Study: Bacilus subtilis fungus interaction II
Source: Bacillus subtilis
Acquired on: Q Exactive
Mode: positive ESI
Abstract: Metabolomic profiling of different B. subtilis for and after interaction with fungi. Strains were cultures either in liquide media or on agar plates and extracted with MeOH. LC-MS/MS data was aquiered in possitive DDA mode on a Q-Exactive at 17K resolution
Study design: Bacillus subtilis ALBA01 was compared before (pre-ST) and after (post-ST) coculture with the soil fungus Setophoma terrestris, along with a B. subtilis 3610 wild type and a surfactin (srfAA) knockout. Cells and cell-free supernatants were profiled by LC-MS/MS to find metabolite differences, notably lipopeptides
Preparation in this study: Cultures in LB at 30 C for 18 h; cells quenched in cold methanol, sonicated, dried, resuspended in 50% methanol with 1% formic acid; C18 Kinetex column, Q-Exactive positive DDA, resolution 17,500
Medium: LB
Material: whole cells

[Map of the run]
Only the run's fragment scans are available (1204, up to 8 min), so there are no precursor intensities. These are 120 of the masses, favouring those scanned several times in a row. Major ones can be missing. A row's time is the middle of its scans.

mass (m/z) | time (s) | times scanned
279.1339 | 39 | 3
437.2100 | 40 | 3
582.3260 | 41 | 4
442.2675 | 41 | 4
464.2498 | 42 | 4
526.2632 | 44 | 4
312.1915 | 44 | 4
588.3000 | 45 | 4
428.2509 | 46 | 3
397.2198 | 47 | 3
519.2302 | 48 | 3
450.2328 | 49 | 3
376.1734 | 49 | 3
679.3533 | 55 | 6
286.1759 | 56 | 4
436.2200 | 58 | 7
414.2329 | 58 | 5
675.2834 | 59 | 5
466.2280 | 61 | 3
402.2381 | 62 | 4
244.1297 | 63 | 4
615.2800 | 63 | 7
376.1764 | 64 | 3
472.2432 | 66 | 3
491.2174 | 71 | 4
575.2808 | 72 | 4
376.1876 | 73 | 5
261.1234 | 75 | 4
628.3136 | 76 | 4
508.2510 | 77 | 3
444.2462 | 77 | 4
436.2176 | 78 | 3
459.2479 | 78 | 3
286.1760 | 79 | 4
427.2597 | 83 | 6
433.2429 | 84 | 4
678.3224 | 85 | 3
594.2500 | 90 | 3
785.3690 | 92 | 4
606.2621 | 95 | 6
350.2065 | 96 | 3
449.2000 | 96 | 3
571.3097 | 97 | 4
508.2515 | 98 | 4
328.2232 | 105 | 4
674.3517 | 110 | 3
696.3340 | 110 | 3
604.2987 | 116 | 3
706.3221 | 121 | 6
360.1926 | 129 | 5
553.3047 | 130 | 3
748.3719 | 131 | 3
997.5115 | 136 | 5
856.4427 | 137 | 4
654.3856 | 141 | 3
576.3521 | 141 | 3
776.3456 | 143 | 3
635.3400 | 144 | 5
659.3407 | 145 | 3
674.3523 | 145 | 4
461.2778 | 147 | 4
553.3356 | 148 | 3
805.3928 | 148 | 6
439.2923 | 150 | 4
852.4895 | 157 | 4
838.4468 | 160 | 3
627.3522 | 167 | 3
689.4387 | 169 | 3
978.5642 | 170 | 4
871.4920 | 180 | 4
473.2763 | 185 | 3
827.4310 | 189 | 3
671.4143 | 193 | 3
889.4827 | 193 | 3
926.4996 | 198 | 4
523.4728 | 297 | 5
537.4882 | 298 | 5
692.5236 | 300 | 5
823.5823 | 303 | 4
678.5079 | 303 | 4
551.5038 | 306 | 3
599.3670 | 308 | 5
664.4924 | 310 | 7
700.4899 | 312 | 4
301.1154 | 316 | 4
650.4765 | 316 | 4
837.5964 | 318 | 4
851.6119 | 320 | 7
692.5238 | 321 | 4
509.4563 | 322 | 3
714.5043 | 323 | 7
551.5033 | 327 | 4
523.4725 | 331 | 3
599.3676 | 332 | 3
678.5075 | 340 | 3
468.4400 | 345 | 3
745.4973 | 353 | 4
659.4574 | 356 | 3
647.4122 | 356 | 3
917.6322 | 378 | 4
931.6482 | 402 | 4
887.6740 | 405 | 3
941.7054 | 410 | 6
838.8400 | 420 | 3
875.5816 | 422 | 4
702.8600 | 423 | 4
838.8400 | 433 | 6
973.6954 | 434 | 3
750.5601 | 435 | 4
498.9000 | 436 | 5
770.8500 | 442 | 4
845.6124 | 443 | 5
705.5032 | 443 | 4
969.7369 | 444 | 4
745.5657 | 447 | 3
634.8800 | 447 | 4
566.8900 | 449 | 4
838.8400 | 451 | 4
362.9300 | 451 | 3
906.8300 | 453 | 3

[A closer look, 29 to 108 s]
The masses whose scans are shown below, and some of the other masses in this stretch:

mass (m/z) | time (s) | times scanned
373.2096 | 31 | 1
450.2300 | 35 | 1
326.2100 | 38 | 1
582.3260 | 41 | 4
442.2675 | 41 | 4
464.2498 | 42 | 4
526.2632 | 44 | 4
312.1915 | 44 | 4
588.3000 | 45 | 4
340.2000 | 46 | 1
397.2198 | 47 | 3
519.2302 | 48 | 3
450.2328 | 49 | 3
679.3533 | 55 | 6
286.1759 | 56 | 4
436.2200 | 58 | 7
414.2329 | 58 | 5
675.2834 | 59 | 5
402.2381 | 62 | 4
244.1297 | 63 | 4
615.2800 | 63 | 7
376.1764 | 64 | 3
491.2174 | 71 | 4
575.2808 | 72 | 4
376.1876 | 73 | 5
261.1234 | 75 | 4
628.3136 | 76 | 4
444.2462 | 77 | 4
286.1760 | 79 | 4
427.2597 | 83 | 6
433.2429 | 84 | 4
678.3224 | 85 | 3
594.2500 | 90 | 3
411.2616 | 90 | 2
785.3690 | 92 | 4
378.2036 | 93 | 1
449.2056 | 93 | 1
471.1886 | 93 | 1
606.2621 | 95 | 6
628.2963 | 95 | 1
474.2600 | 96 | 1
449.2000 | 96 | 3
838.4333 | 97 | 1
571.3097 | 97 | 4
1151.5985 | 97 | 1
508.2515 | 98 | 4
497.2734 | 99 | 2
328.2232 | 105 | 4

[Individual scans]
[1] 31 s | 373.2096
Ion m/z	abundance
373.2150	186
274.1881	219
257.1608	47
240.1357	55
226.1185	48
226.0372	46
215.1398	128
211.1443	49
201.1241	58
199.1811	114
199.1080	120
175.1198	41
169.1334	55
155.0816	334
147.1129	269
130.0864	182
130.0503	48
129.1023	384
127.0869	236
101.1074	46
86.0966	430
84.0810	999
Likely formula C16H28N4O6 ([M+H]+, ion C16H29N4O6+). (p = 0.77).
Peak assignments:
  84.0810 C5H10N+
  86.0966 C5H12N+
  101.1074 C5H13N2+
  127.0869 C6H11N2O+
  129.1023 C6H13N2O+
  130.0503 C5H8NO3+
  130.0864 C6H12NO2+
  147.1129 C6H15N2O2+
  155.0816 C7H11N2O2+
  169.1334 C9H17N2O+
  175.1198 C6H15N4O2+
  199.1080 C9H15N2O3+
  199.1811 C11H23N2O+
  201.1241 C9H17N2O3+
  211.1443 C11H19N2O2+
  215.1398 C10H19N2O3+
  226.1185 C10H16N3O3+
  257.1608 C11H21N4O3+

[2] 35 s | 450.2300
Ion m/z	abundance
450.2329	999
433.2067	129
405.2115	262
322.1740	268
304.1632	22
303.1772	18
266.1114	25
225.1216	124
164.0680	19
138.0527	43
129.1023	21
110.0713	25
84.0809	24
Small ions: 129.1023 C6H13N2O+, 110.0713 C5H8N3+, 84.0809 C5H10N+.

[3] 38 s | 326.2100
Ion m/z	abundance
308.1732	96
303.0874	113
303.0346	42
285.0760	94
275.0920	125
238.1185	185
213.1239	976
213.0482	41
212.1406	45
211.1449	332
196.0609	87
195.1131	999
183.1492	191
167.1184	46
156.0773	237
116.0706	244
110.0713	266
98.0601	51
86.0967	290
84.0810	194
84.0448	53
Small ions: 156.0773 C6H10N3O2+, 116.0706 C5H10NO2+, 110.0713 C5H8N3+, 98.0601 C5H8NO+, 86.0967 C5H12N+, 84.0810 C5H10N+, 84.0448 C4H6NO+. Often a marker: 110.0713 (histidine immonium), 86.0967 (leucine or isoleucine immonium), 84.0810 (lysine or pipecolate immonium); isomers are possible.

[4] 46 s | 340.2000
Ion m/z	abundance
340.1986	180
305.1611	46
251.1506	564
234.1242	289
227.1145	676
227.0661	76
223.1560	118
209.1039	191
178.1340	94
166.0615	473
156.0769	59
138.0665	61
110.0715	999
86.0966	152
Small ions: 156.0769 C6H10N3O2+, 138.0665 C6H8N3O+, 110.0715 C5H8N3+, 86.0966 C5H12N+. Often a marker: 110.0715 (histidine immonium), 86.0966 (leucine or isoleucine immonium); isomers are possible.

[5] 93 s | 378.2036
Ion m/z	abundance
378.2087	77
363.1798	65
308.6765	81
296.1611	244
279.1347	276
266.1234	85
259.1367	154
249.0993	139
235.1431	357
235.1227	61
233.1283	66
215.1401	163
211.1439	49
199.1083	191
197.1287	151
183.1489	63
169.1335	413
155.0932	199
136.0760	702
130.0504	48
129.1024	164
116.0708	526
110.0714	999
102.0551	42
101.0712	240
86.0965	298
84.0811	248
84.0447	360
[M+H]+ of C19H27N3O5; a weak lead is Tyr-Val-Pro, CC(C)C(NC(=O)C(N)Cc1ccc(O)cc1)C(=O)N1CCCC1C(=O)O or something close to it. (p = 0.51). Class: Carboxylic acids and derivatives.
Structure candidates for C19H27N3O5 [M+H]+, most likely first:
  Tyr-Val-Pro, CC(C)C(NC(=O)C(N)Cc1ccc(O)cc1)C(=O)N1CCCC1C(=O)O, p=0.10
  Val-Tyr-Pro, CC(C)C(N)C(=O)NC(Cc1ccc(O)cc1)C(=O)N1CCCC1C(=O)O, p=0.09
  none of these, p=0.81
Peak assignments:
  84.0447 C4H6NO+
  84.0811 C5H10N+
  86.0965 C5H12N+
  101.0712 C4H9N2O+
  102.0551 C4H8NO2+
  110.0714 C5H8N3+
  116.0708 C5H10NO2+
  129.1024 C6H13N2O+
  130.0504 C5H8NO3+
  136.0760 C8H10NO+
  169.1335 C9H17N2O+
  183.1489 C10H19N2O+
  197.1287 C10H17N2O2+
  199.1083 C9H15N2O3+
  211.1439 C11H19N2O2+
  215.1401 C10H19N2O3+
  233.1283 C13H17N2O2+
  235.1227 C16H15N2+
  249.0993 C13H15NO4+•
  279.1347 C14H19N2O4+
  296.1611 C14H22N3O4+

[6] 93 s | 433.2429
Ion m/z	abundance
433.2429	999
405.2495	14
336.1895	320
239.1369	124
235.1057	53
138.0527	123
[M+Na]+ of C20H34N4O5; a weak lead is CC(C)C(N)C(=O)NC(C(=O)N1CCCC1C(=O)N1CCCC1C(=O)O)C(C)C or something close to it. (p = 0.67). Class: Polypeptides.
Peak assignments:
  138.0527 C5H9NNaO2+
  235.1057 C10H16N2NaO3+
  239.1369 C10H20N2NaO3+
  336.1895 C15H27N3NaO4+
  433.2429 precursor

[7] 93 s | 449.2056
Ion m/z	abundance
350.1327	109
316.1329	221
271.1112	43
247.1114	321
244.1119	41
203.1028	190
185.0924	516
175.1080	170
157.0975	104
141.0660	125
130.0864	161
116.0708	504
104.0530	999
[M+H]+ of C18H32N4O7S; a weak lead is CSCCC(NC(=O)C(NC(=O)C(N)C(C)O)C(C)O)C(=O)N1CCCC1C(=O)O or something close to it. (p = 0.55). Class: Carboxylic acids and derivatives.
Peak assignments:
  104.0530 C4H10NS+
  116.0708 C5H10NO2+
  130.0864 C6H12NO2+
  141.0660 C6H9N2O2+
  157.0975 C7H13N2O2+
  175.1080 C7H15N2O3+
  185.0924 C8H13N2O3+
  203.1028 C8H15N2O4+
  247.1114 C10H19N2O3S+
  271.1112 C12H19N2O3S+
  316.1329 C13H22N3O4S+

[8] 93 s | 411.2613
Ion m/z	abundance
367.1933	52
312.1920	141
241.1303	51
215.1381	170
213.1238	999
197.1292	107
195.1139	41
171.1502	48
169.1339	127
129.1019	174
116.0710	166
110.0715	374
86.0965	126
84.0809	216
[M+H]+ of C20H34N4O5; a weak lead is CC(C)C(N)C(=O)NC(C(=O)N1CCCC1C(=O)N1CCCC1C(=O)O)C(C)C or something close to it. (p = 0.66).
Peak assignments:
  84.0809 C5H10N+
  86.0965 C5H12N+
  110.0715 C5H8N3+
  116.0710 C5H10NO2+
  129.1019 C6H13N2O+
  169.1339 C9H17N2O+
  171.1502 C9H19N2O+
  195.1139 C10H15N2O2+
  197.1292 C10H17N2O2+
  213.1238 C10H17N2O3+
  241.1303 C10H17N4O3+
  312.1920 C15H26N3O4+

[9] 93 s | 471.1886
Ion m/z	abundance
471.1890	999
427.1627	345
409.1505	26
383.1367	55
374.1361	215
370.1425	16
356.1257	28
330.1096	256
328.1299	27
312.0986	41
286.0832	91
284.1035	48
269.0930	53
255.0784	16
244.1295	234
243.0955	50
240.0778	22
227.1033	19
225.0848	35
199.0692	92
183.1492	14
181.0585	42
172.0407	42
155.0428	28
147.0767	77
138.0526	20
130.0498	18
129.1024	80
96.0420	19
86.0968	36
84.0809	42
Elutes with scan 7, and the two masses fit one molecule, C18H32N4O7S, as [M+H]+ there and [M+Na]+ here. Likely CSCCC(NC(=O)C(NC(=O)C(N)C(C)O)C(C)O)C(=O)N1CCCC1C(=O)O or a close isomer (C18H32N4O7S, [M+Na]+). (p = 0.74). Class: Carboxylic acids and derivatives.
Peak assignments:
  84.0809 C5H10N+
  86.0968 C5H12N+
  96.0420 C3H7NNaO+
  129.1024 C6H13N2O+
  130.0498 C5H8NO3+
  138.0526 C5H9NNaO2+
  147.0767 C5H11N2O3+
  155.0428 C4H8N2NaO3+
  172.0407 C5H11NNaO2S+
  181.0585 C6H10N2NaO3+
  183.1492 C10H19N2O+
  199.0692 C6H12N2NaO4+
  225.0848 C8H14N2NaO4+
  227.1033 C10H15N2O4+
  244.1295 C10H18N3O4+
  286.0832 C9H17N3NaO4S+
  312.0986 C11H19N3NaO4S+
  328.1299 C12H23N3NaO4S+
  330.1096 C11H21N3NaO5S+
  356.1257 C13H23N3NaO5S+
  374.1361 C13H25N3NaO6S+
  383.1367 C14H24N4NaO5S+
  427.1627 C16H28N4NaO6S+
  471.1890 precursor

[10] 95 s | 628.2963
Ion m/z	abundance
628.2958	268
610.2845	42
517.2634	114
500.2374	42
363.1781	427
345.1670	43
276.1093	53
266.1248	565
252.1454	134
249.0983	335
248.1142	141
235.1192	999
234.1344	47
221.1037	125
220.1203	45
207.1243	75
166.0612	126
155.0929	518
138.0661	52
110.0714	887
Likely formula C27H37N11O7 ([M+H]+, ion C27H38N11O7+). (p = 0.90).
Structure candidates for C27H37N11O7 [M+H]+, most likely first:
  NC(=O)CCC1NC(=O)C(Cc2cnc[nH]2)NC(=O)C2CCCN2C(=O)C(CCC(N)=O)NC(=O)C(Cc2cnc[nH]2)NC1=O (in silico), p=0.20
  none of these, p=0.80
Peak assignments:
  110.0714 C5H8N3+
  138.0661 C6H8N3O+
  155.0929 C6H11N4O+
  166.0612 C7H8N3O2+
  207.1243 C10H15N4O+
  220.1203 C10H14N5O+
  221.1037 C10H13N4O2+
  235.1192 C11H15N4O2+
  249.0983 C11H13N4O3+
  276.1093 C12H14N5O3+
  363.1781 C16H23N6O4+
  500.2374 C22H30N9O5+
  517.2634 C22H33N10O5+
  610.2845 C27H36N11O6+
  628.2958 precursor

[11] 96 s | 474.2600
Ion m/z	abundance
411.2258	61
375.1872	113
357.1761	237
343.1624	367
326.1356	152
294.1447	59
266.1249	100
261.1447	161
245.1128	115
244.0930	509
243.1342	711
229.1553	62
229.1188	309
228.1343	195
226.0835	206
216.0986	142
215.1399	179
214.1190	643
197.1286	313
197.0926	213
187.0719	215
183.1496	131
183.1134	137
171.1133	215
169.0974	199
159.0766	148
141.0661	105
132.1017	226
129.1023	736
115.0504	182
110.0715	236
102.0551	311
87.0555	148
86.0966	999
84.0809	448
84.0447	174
Ranked ion formulas (unconfirmed): C25H36N3O6+ 0.52. The first would be C25H35N3O6 as [M+H]+. If C25H36N3O6+: fragments: 326.1356 C14H20N3O6+, 294.1447 C14H20N3O4+, 261.1447 C11H21N2O5+, 245.1128 C10H17N2O5+, 244.0930 C9H14N3O5+, 243.1342 C11H19N2O4+, 229.1553 C11H21N2O3+, 229.1188 C10H17N2O4+, 228.1343 C10H18N3O3+, 216.0986 C8H14N3O4+, 215.1399 C10H19N2O3+, 214.1190 C9H16N3O3+, 197.1286 C10H17N2O2+, 197.0926 C9H13N2O3+, 187.0719 C7H11N2O4+, 183.1496 C10H19N2O+, 183.1134 C9H15N2O2+, 171.1133 C8H15N2O2+, 169.0974 C8H13N2O2+, 159.0766 C6H11N2O3+, 141.0661 C6H9N2O2+, 132.1017 C6H14NO2+, 129.1023 C6H13N2O+, 115.0504 C4H7N2O2+, 110.0715 C5H8N3+, 102.0551 C4H8NO2+, 87.0555 C3H7N2O+, 86.0966 C5H12N+, 84.0809 C5H10N+, 84.0447 C4H6NO+.

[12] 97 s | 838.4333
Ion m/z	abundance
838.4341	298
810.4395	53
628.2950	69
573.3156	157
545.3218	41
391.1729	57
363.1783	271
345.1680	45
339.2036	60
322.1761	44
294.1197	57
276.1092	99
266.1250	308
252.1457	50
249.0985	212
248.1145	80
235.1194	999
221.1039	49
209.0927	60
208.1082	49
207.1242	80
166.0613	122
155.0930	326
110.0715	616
Small ions: 155.0930 C6H11N4O+, 110.0715 C5H8N3+. Often a marker: 110.0715 (histidine immonium); isomers are possible.

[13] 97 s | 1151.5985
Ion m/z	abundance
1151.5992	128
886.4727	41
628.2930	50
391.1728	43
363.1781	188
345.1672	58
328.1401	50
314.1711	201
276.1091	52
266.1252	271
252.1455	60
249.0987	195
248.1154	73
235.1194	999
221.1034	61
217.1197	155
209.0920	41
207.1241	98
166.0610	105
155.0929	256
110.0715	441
Small ions: 166.0610 C7H8N3O2+, 155.0929 C6H11N4O+, 110.0715 C5H8N3+. Often a marker: 110.0715 (histidine immonium); isomers are possible.

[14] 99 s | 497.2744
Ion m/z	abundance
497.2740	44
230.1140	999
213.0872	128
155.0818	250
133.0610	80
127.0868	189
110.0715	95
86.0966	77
[M+H]+ of C22H36N6O7; a weak lead is CCC(C)C(NC(=O)C1CCCN1C(=O)CN)C(=O)N1CCCC1C(=O)NC(CC(N)=O)C(=O)O or something close to it. (p = 0.52). Class: Polypeptides.
Peak assignments:
  86.0966 C5H12N+
  110.0715 C5H8N3+
  127.0868 C6H11N2O+
  133.0610 C4H9N2O3+
  155.0818 C7H11N2O2+
  213.0872 C9H13N2O4+
  230.1140 C9H16N3O4+
  497.2740 precursor

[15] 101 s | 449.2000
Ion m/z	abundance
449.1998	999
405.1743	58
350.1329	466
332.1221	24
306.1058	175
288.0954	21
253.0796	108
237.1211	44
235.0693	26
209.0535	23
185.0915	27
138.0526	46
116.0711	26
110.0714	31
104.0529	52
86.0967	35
Tentative composition C19H30N4NaO7+. This scan alone may not settle the call. (p = 0.52).
Peak assignments:
  86.0967 C5H12N+
  110.0714 C5H8N3+
  116.0711 C5H10NO2+
  138.0526 C5H9NNaO2+
  185.0915 C8H13N2O3+
  209.0535 C7H10N2NaO4+
  235.0693 C9H12N2NaO4+
  237.1211 C10H18N2NaO3+
  253.0796 C9H14N2NaO5+
  288.0954 C12H15N3NaO4+
  306.1058 C12H17N3NaO5+
  332.1221 C14H19N3NaO5+
  350.1329 C14H21N3NaO6+
  405.1743 C17H26N4NaO6+
  449.1998 precursor

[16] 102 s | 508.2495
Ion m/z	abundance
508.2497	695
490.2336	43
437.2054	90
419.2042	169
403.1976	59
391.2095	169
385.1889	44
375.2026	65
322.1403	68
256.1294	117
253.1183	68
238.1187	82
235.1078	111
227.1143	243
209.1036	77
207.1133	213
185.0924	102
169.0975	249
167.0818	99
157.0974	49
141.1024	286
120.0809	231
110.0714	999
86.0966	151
Small ions: 169.0975 C8H13N2O2+, 167.0818 C8H11N2O2+, 141.1024 C7H13N2O+, 120.0809 C8H10N+, 110.0714 C5H8N3+, 86.0966 C5H12N+. Often a marker: 120.0809 (phenylalanine immonium), 110.0714 (histidine immonium), 86.0966 (leucine or isoleucine immonium); isomers are possible.

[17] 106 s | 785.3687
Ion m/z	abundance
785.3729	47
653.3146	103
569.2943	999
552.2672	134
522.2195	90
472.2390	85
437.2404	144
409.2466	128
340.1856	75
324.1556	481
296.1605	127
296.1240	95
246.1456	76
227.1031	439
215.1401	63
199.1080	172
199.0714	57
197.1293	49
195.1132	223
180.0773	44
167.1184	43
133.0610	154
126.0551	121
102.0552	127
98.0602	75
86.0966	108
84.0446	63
Likely formula C33H52N8O14 ([M+H]+, ion C33H53N8O14+). (p = 0.81).
Peak assignments:
  84.0446 C4H6NO+
  86.0966 C5H12N+
  98.0602 C5H8NO+
  102.0552 C4H8NO2+
  126.0551 C6H8NO2+
  133.0610 C4H9N2O3+
  167.1184 C9H15N2O+
  180.0773 C8H10N3O2+
  195.1132 C10H15N2O2+
  197.1293 C10H17N2O2+
  199.0714 C8H11N2O4+
  199.1080 C9H15N2O3+
  215.1401 C10H19N2O3+
  227.1031 C10H15N2O4+
  296.1240 C13H18N3O5+
  296.1605 C14H22N3O4+
  324.1556 C15H22N3O5+
  409.2466 C21H29N8O+
  472.2390 C19H38NO12+
  653.3146 C29H45N6O11+
  785.3729 precursor

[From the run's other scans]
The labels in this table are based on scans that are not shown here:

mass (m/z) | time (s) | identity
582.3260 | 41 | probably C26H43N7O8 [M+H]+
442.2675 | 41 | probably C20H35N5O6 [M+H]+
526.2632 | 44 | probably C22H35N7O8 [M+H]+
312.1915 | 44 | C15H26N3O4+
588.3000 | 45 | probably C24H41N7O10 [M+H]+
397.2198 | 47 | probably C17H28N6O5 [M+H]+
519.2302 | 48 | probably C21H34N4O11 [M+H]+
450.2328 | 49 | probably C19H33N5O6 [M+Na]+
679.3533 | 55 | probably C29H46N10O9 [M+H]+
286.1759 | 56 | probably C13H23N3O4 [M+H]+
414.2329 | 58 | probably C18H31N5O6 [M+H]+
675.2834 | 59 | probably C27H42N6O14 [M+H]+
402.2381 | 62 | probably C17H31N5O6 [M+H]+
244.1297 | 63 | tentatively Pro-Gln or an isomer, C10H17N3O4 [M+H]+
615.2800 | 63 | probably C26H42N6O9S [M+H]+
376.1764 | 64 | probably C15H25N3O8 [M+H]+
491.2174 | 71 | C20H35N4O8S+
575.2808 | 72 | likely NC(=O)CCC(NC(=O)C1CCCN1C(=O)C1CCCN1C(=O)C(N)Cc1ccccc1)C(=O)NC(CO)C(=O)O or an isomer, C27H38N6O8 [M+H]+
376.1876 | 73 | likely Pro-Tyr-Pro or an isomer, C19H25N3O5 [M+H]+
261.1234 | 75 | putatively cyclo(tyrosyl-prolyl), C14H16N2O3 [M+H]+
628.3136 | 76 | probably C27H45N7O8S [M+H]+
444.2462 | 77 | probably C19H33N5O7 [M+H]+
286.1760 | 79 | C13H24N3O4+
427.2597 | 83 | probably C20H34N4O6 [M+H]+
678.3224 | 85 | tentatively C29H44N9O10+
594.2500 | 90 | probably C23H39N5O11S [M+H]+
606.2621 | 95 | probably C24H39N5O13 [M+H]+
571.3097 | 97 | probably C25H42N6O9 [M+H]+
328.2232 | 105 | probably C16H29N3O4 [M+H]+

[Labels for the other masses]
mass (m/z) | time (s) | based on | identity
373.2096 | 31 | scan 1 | probably C16H28N4O6 [M+H]+
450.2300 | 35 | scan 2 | unassigned
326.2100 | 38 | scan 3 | unassigned
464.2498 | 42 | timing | probably [M+Na]+ of the molecule that gives 442.2675 (C20H35N5O6)
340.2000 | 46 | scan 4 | unassigned
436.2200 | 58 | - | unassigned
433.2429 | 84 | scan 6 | tentatively CC(C)C(N)C(=O)NC(C(=O)N1CCCC1C(=O)N1CCCC1C(=O)O)C(C)C or an isomer, C20H34N4O5 [M+Na]+
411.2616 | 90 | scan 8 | tentatively CC(C)C(N)C(=O)NC(C(=O)N1CCCC1C(=O)N1CCCC1C(=O)O)C(C)C or an isomer, C20H34N4O5 [M+H]+
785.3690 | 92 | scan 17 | probably C33H52N8O14 [M+H]+
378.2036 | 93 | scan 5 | tentatively Tyr-Val-Pro or an isomer, C19H27N3O5 [M+H]+
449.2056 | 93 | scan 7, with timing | probably [M+H]+ of the molecule that gives 471.1886 (C18H32N4O7S)
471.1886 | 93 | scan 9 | likely CSCCC(NC(=O)C(NC(=O)C(N)C(C)O)C(C)O)C(=O)N1CCCC1C(=O)O or an isomer, C18H32N4O7S [M+Na]+
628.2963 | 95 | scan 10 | probably C27H37N11O7 [M+H]+
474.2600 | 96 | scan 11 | unassigned
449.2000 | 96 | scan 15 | tentatively C19H30N4NaO7+
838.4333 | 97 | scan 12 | unassigned
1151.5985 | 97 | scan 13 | unassigned
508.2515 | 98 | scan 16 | unassigned
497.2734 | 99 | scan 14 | tentatively CCC(C)C(NC(=O)C1CCCN1C(=O)CN)C(=O)N1CCCC1C(=O)NC(CC(N)=O)C(=O)O or an isomer, C22H36N6O7 [M+H]+

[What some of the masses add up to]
- At 41 s, 2 masses probably come from one molecule, C20H35N5O6: 442.2675 [M+H]+ and 464.2498 [M+Na]+.
- At 93 s, 2 masses probably come from one molecule, likely CSCCC(NC(=O)C(NC(=O)C(N)C(C)O)C(C)O)C(=O)N1CCCC1C(=O)O or an isomer (C18H32N4O7S): 471.1886 [M+Na]+ and 449.2056 [M+H]+.